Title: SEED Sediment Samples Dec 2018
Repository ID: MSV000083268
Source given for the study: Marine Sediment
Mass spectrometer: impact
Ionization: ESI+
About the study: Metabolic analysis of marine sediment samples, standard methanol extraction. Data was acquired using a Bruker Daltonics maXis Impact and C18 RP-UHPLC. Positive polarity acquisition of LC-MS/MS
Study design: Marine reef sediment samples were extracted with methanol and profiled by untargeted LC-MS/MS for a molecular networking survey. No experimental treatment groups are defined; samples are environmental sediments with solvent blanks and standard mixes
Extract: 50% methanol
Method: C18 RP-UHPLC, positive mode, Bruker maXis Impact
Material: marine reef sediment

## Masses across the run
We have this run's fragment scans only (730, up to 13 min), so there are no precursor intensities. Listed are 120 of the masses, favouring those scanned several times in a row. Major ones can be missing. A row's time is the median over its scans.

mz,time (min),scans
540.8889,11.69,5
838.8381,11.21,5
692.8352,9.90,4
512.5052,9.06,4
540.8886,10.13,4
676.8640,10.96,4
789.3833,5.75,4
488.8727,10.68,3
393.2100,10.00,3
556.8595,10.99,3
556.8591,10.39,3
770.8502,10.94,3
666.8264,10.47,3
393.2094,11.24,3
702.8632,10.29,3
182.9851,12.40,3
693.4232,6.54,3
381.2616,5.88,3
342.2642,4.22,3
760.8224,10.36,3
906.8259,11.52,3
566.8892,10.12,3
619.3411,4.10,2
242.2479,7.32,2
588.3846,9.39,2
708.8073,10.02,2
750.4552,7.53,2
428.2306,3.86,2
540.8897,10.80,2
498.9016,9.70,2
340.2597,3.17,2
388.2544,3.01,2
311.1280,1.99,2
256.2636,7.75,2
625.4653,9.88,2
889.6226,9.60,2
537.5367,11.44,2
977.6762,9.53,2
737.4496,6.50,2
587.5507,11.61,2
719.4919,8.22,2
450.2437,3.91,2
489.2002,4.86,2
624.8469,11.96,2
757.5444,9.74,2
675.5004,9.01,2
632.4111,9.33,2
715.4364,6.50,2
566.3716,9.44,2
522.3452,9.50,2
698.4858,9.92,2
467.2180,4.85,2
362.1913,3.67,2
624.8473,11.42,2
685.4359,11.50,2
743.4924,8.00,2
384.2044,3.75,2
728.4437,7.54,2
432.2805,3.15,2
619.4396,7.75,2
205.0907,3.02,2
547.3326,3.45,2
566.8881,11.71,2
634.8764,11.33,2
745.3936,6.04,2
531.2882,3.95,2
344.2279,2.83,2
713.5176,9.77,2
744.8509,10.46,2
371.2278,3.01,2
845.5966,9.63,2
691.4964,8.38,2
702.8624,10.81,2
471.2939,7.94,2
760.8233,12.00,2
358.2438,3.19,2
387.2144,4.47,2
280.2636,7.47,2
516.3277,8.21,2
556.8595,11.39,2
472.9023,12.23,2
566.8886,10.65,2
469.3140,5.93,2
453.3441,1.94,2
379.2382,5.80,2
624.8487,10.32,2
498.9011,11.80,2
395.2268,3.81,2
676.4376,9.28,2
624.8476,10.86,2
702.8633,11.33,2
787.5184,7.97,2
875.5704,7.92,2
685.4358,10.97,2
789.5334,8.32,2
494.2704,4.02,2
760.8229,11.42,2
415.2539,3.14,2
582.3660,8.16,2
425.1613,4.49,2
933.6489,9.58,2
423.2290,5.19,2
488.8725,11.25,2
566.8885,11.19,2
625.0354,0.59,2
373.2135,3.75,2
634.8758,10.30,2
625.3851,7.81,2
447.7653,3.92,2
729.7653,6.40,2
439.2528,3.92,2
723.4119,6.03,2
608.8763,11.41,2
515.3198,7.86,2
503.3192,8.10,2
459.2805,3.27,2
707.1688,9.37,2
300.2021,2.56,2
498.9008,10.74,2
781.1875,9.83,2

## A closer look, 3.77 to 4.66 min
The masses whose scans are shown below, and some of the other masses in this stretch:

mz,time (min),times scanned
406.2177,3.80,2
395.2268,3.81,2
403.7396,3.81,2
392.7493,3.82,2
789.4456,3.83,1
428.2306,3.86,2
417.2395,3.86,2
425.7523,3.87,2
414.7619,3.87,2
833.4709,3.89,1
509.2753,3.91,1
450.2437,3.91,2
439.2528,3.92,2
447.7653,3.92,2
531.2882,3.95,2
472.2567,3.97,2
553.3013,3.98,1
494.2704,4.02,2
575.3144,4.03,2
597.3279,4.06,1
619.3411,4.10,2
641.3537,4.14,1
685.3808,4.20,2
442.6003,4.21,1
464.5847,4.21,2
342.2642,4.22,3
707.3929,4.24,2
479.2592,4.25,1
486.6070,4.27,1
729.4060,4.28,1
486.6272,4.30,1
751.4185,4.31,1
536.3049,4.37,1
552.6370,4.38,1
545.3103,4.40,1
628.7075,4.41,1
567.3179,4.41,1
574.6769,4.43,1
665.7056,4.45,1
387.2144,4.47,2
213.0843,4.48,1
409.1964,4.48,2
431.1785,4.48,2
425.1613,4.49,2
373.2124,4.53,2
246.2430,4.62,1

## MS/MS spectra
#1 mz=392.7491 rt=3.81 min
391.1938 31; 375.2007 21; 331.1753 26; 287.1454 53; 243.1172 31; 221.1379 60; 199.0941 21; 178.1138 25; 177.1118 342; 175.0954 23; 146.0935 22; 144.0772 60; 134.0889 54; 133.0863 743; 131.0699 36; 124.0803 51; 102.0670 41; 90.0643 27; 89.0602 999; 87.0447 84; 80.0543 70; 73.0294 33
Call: Fragments with one fitting formula: 133.0863 C6H13O3+, 89.0602 C4H9O2+. Often a marker: 133.0863 (polyethylene glycol unit), 89.0602 (polyethylene glycol unit); isomers are possible.

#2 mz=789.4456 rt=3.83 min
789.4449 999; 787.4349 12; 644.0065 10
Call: Best ion formula, uncertain: C34H70NaO18+. This scan alone may not settle the call.

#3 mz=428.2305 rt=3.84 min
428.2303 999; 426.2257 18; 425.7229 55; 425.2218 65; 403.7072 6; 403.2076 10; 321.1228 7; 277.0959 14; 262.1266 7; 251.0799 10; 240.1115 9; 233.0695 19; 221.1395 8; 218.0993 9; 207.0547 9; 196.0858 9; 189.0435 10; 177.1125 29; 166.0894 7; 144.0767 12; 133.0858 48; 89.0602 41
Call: Fragments with one fitting formula: 144.0767 C5H10N3O2+, 133.0858 C6H13O3+, 89.0602 C4H9O2+. Often a marker: 133.0858 (polyethylene glycol unit), 89.0602 (polyethylene glycol unit); isomers are possible.

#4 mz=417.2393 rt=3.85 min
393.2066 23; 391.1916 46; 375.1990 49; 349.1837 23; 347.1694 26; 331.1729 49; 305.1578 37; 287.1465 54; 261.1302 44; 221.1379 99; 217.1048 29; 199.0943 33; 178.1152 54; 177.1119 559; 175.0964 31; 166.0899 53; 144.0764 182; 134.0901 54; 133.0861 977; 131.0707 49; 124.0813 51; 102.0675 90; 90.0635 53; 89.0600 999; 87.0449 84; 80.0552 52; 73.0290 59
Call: Reads as magnesium adduct ion (MgC13H37N4O9+). Estimated probability 0.59.

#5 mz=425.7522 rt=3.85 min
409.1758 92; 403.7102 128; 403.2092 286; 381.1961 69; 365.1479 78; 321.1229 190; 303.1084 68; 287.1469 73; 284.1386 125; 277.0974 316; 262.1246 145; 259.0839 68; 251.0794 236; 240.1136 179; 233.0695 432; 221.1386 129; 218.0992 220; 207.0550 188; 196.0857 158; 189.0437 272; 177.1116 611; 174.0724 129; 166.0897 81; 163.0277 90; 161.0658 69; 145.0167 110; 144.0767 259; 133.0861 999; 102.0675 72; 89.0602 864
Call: Fragments with one fitting formula: 144.0767 C5H10N3O2+, 133.0861 C6H13O3+, 89.0602 C4H9O2+. Often a marker: 133.0861 (polyethylene glycol unit), 89.0602 (polyethylene glycol unit); isomers are possible.

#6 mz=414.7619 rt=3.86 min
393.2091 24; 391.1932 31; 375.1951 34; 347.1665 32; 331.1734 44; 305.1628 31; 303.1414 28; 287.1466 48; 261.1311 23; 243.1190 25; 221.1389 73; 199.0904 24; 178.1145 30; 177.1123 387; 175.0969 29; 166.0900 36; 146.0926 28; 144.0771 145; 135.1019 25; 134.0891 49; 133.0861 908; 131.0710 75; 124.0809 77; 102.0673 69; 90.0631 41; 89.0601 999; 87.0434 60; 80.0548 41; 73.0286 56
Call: Fragments with one fitting formula: 133.0861 C6H13O3+, 89.0601 C4H9O2+, 87.0434 C4H7O2+, 73.0286 C3H5O2+. Often a marker: 133.0861 (polyethylene glycol unit), 89.0601 (polyethylene glycol unit); isomers are possible.

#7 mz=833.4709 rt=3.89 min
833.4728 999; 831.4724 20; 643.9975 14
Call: Best ion formula, uncertain: C36H74NaO19+. This scan alone may not settle the call.

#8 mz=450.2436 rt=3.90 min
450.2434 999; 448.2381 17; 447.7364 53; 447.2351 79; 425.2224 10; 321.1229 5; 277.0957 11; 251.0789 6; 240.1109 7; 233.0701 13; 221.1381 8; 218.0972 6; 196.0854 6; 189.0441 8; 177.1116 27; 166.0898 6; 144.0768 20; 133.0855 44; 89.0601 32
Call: Fragments with one fitting formula: 144.0768 C5H10N3O2+, 133.0855 C6H13O3+, 89.0601 C4H9O2+. Often a marker: 133.0855 (polyethylene glycol unit), 89.0601 (polyethylene glycol unit); isomers are possible.

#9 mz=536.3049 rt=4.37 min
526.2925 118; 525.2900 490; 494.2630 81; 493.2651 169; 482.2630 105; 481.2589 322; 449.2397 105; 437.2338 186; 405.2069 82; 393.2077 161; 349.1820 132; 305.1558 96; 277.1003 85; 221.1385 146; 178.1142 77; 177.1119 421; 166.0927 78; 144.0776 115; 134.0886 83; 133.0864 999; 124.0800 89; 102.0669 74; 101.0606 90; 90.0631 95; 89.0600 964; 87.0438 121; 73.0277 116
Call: Best ion formula, uncertain: C23H47NNaO11+. This ion alone may not settle the call. Estimated probability 0.87.
Peak formulas, by exact mass: 73.0277 = C3H5O2+ | 87.0438 = C4H7O2+ | 89.0600 = C4H9O2+ | 133.0864 = C6H13O3+ | 177.1119 = C8H17O4+ | 221.1385 = C10H21O5+ | 305.1558 = C12H26NaO7+ | 349.1820 = C14H30NaO8+ | 393.2077 = C16H34NaO9+ | 437.2338 = C18H38NaO10+ (C5H9NO lost)

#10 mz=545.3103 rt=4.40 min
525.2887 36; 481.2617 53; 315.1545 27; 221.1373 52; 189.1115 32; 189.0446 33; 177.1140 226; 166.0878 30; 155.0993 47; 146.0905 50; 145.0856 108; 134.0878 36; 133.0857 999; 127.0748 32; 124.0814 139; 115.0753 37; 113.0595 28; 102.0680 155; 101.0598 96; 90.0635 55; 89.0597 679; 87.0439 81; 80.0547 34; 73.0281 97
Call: Fragments with one fitting formula: 145.0856 C7H13O3+, 133.0857 C6H13O3+, 101.0598 C5H9O2+, 89.0597 C4H9O2+, 87.0439 C4H7O2+, 73.0281 C3H5O2+. Often a marker: 133.0857 (polyethylene glycol unit), 89.0597 (polyethylene glycol unit); isomers are possible.

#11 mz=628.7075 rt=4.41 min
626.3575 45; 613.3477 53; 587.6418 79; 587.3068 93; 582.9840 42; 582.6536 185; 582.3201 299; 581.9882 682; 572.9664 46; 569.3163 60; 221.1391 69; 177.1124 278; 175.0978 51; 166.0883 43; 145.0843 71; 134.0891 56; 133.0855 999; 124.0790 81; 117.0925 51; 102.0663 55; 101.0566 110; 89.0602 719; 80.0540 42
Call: Fragments with one fitting formula: 133.0855 C6H13O3+, 102.0663 C3H8N3O+. Often a marker: 133.0855 (polyethylene glycol unit); isomers are possible.

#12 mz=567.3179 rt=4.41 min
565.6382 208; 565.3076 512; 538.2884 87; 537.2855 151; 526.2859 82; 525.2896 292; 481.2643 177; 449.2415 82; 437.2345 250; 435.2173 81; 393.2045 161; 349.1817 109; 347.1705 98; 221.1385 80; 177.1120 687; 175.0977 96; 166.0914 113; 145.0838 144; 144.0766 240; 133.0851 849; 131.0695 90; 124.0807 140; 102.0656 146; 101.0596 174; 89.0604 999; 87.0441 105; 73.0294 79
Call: Fragments with one fitting formula: 144.0766 C5H10N3O2+, 102.0656 C3H8N3O+, 101.0596 C5H9O2+, 87.0441 C4H7O2+.

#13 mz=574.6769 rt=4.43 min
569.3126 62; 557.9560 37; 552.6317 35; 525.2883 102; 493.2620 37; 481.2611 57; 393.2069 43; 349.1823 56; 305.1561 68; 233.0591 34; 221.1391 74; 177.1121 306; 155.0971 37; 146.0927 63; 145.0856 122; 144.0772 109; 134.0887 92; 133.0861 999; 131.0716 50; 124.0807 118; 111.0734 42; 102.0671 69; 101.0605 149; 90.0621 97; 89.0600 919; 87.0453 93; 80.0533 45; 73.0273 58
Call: Fragments with one fitting formula: 145.0856 C7H13O3+, 133.0861 C6H13O3+, 89.0600 C4H9O2+. Often a marker: 133.0861 (polyethylene glycol unit), 89.0600 (polyethylene glycol unit); isomers are possible.

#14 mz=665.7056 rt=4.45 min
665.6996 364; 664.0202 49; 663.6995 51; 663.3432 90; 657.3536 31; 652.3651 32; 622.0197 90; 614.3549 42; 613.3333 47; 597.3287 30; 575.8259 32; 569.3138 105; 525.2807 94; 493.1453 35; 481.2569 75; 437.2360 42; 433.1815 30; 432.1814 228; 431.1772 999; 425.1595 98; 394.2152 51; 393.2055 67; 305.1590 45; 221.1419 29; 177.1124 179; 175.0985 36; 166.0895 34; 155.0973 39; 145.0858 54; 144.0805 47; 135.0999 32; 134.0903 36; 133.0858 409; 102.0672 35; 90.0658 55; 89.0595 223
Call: Fragments with one fitting formula: 145.0858 C7H13O3+, 133.0858 C6H13O3+, 89.0595 C4H9O2+. Often a marker: 133.0858 (polyethylene glycol unit), 89.0595 (polyethylene glycol unit); isomers are possible.

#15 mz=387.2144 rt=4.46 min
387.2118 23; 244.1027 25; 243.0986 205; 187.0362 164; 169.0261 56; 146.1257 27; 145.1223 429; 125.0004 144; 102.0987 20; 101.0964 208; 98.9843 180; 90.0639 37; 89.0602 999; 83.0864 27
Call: [M+H]+ of C16H35O8P, probably bis[2-(2-butoxyethoxy)ethyl] hydrogen phosphate, CCCCOCCOCCOP(=O)(O)OCCOCCOCCCC. Estimated probability 0.70.
Peak formulas, by exact mass: 89.0602 = C4H9O2+ | 98.9843 = H4O4P+ | 101.0964 = C6H13O+ | 125.0004 = C2H6O4P+ | 145.1223 = C8H17O2+ | 169.0261 = C4H10O5P+ | 187.0362 = C4H12O6P+ | 243.0986 = C8H20O6P+ | 387.2118 = C16H36O8P+ (precursor)
Chance of each structure for C16H35O8P [M+H]+: bis[2-(2-butoxyethoxy)ethyl] hydrogen phosphate, CCCCOCCOCCOP(=O)(O)OCCOCCOCCCC, p=0.70 | other, p=0.30

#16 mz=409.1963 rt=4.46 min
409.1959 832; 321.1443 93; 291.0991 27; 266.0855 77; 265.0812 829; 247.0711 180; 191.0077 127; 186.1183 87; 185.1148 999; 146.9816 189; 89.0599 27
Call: Elutes with scan 15, and the two masses fit one molecule, C16H35O8P, as [M+H]+ there and [M+Na]+ here. Tentatively bis[2-(2-butoxyethoxy)ethyl] hydrogen phosphate, CCCCOCCOCCOP(=O)(O)OCCOCCOCCCC (C16H35O8P, [M+Na]+). Estimated probability 0.69.
Peak formulas, by exact mass: 146.9816 = C2H5NaO4P+ | 185.1148 = C8H18NaO3+ | 191.0077 = C4H9NaO5P+ | 247.0711 = C8H17NaO5P+ | 265.0812 = C8H19NaO6P+ | 321.1443 = C12H27NaO6P+ (C4H8O2 lost) | 409.1959 = C16H35NaO8P+ (precursor)
Chance of each structure for C16H35O8P [M+Na]+: bis[2-(2-butoxyethoxy)ethyl] hydrogen phosphate, CCCCOCCOCCOP(=O)(O)OCCOCCOCCCC, p=0.69 | other, p=0.31

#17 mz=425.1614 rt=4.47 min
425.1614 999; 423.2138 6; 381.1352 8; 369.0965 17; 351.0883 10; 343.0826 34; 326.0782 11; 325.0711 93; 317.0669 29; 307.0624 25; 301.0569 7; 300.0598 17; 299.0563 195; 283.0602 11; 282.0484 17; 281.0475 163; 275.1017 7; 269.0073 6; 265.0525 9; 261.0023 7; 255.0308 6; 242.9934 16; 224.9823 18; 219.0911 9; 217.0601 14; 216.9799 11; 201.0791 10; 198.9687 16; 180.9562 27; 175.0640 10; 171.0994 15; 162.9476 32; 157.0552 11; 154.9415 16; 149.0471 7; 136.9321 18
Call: Likely metal adduct ion. Estimated probability 0.51.

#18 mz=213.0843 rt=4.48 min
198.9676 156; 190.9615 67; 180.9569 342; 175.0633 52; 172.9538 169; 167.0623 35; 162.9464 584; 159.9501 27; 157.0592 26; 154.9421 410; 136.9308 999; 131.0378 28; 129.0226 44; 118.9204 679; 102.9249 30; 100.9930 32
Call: Likely inorganic or metal-containing ion. Estimated probability 0.80.

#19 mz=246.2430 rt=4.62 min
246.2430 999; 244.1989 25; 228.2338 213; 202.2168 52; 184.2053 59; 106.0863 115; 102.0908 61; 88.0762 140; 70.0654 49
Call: Ion formula C14H32NO2+; adduct and structure open. Estimated probability 1.00.
Peak formulas, by exact mass: 184.2053 = C12H26N+ (C2H6O2 lost) | 202.2168 = C12H28NO+ (C2H4O lost) | 246.2430 = C14H32NO2+ (precursor)

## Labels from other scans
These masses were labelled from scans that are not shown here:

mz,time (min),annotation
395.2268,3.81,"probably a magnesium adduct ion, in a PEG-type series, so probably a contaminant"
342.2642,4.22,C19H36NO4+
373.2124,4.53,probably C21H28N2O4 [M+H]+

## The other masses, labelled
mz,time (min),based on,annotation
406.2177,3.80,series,"probably a PEG-type polymer or detergent, one of a series 44.026 Da apart in neutral mass"
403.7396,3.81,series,"probably a PEG-type polymer or detergent, one of a series 44.026 Da apart in neutral mass"
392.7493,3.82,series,"probably a PEG-type polymer or detergent, one of a series 44.026 Da apart in neutral mass"
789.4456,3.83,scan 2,tentatively C34H70NaO18+
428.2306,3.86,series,"probably a PEG-type polymer or detergent, one of a series 44.026 Da apart in neutral mass"
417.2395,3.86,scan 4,"probably a magnesium adduct ion, in a PEG-type series, so probably a contaminant"
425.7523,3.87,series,"probably a PEG-type polymer or detergent, one of a series 44.026 Da apart in neutral mass"
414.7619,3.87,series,"probably a PEG-type polymer or detergent, one of a series 44.026 Da apart in neutral mass"
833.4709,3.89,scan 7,tentatively C36H74NaO19+
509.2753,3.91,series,"probably a PEG-type polymer or detergent, one of a series 44.026 Da apart in neutral mass"
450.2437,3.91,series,"probably a PEG-type polymer or detergent, one of a series 44.026 Da apart in neutral mass"
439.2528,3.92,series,"probably a PEG-type polymer or detergent, one of a series 44.026 Da apart in neutral mass"
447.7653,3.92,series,"probably a PEG-type polymer or detergent, one of a series 44.026 Da apart in neutral mass"
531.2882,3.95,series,"probably a PEG-type polymer or detergent, one of a series 44.026 Da apart in neutral mass"
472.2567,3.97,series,"probably a PEG-type polymer or detergent, one of a series 44.026 Da apart in neutral mass"
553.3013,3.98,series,"probably a PEG-type polymer or detergent, one of a series 44.026 Da apart in neutral mass"
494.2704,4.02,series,"probably a PEG-type polymer or detergent, one of a series 44.026 Da apart in neutral mass"
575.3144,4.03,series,"probably a PEG-type polymer or detergent, one of a series 44.026 Da apart in neutral mass"
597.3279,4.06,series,"probably a PEG-type polymer or detergent, one of a series 44.026 Da apart in neutral mass"
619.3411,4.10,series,"probably a PEG-type polymer or detergent, one of a series 44.026 Da apart in neutral mass"
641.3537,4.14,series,"probably a PEG-type polymer or detergent, one of a series 44.026 Da apart in neutral mass"
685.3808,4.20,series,"probably a PEG-type polymer or detergent, one of a series 44.026 Da apart in neutral mass"
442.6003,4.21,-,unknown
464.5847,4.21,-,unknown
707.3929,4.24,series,"probably a PEG-type polymer or detergent, one of a series 44.026 Da apart in neutral mass"
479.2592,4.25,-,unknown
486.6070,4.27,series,"probably a PEG-type polymer or detergent, one of a series 44.026 Da apart in neutral mass"
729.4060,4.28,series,"probably a PEG-type polymer or detergent, one of a series 44.026 Da apart in neutral mass"
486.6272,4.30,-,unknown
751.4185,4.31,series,"probably a PEG-type polymer or detergent, one of a series 44.026 Da apart in neutral mass"
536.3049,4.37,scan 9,tentatively C23H47NNaO11+
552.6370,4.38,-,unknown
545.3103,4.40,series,"probably a PEG-type polymer or detergent, one of a series 44.026 Da apart in neutral mass"
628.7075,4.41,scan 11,unknown
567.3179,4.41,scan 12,unknown
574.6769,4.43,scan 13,unknown
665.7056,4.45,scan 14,unknown
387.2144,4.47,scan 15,"likely bis[2-(2-butoxyethoxy)ethyl] hydrogen phosphate, C16H35O8P [M+H]+, usually a lab contaminant"
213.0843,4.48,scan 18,probably an inorganic or metal-containing ion
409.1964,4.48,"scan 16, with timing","probably [M+Na]+ of the molecule that gives 387.2144 (C16H35O8P), usually a lab contaminant"
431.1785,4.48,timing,"probably [M+2Na-H]+ of the molecule that gives 387.2144 (C16H35O8P), usually a lab contaminant"
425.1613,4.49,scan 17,probably a metal adduct ion
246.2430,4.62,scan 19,C14H32NO2+

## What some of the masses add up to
- At 4.47 min, 3 masses probably come from one molecule, likely bis[2-(2-butoxyethoxy)ethyl] hydrogen phosphate (C16H35O8P), usually a lab contaminant: 387.2144 [M+H]+, 409.1964 [M+Na]+ and 431.1785 [M+2Na-H]+.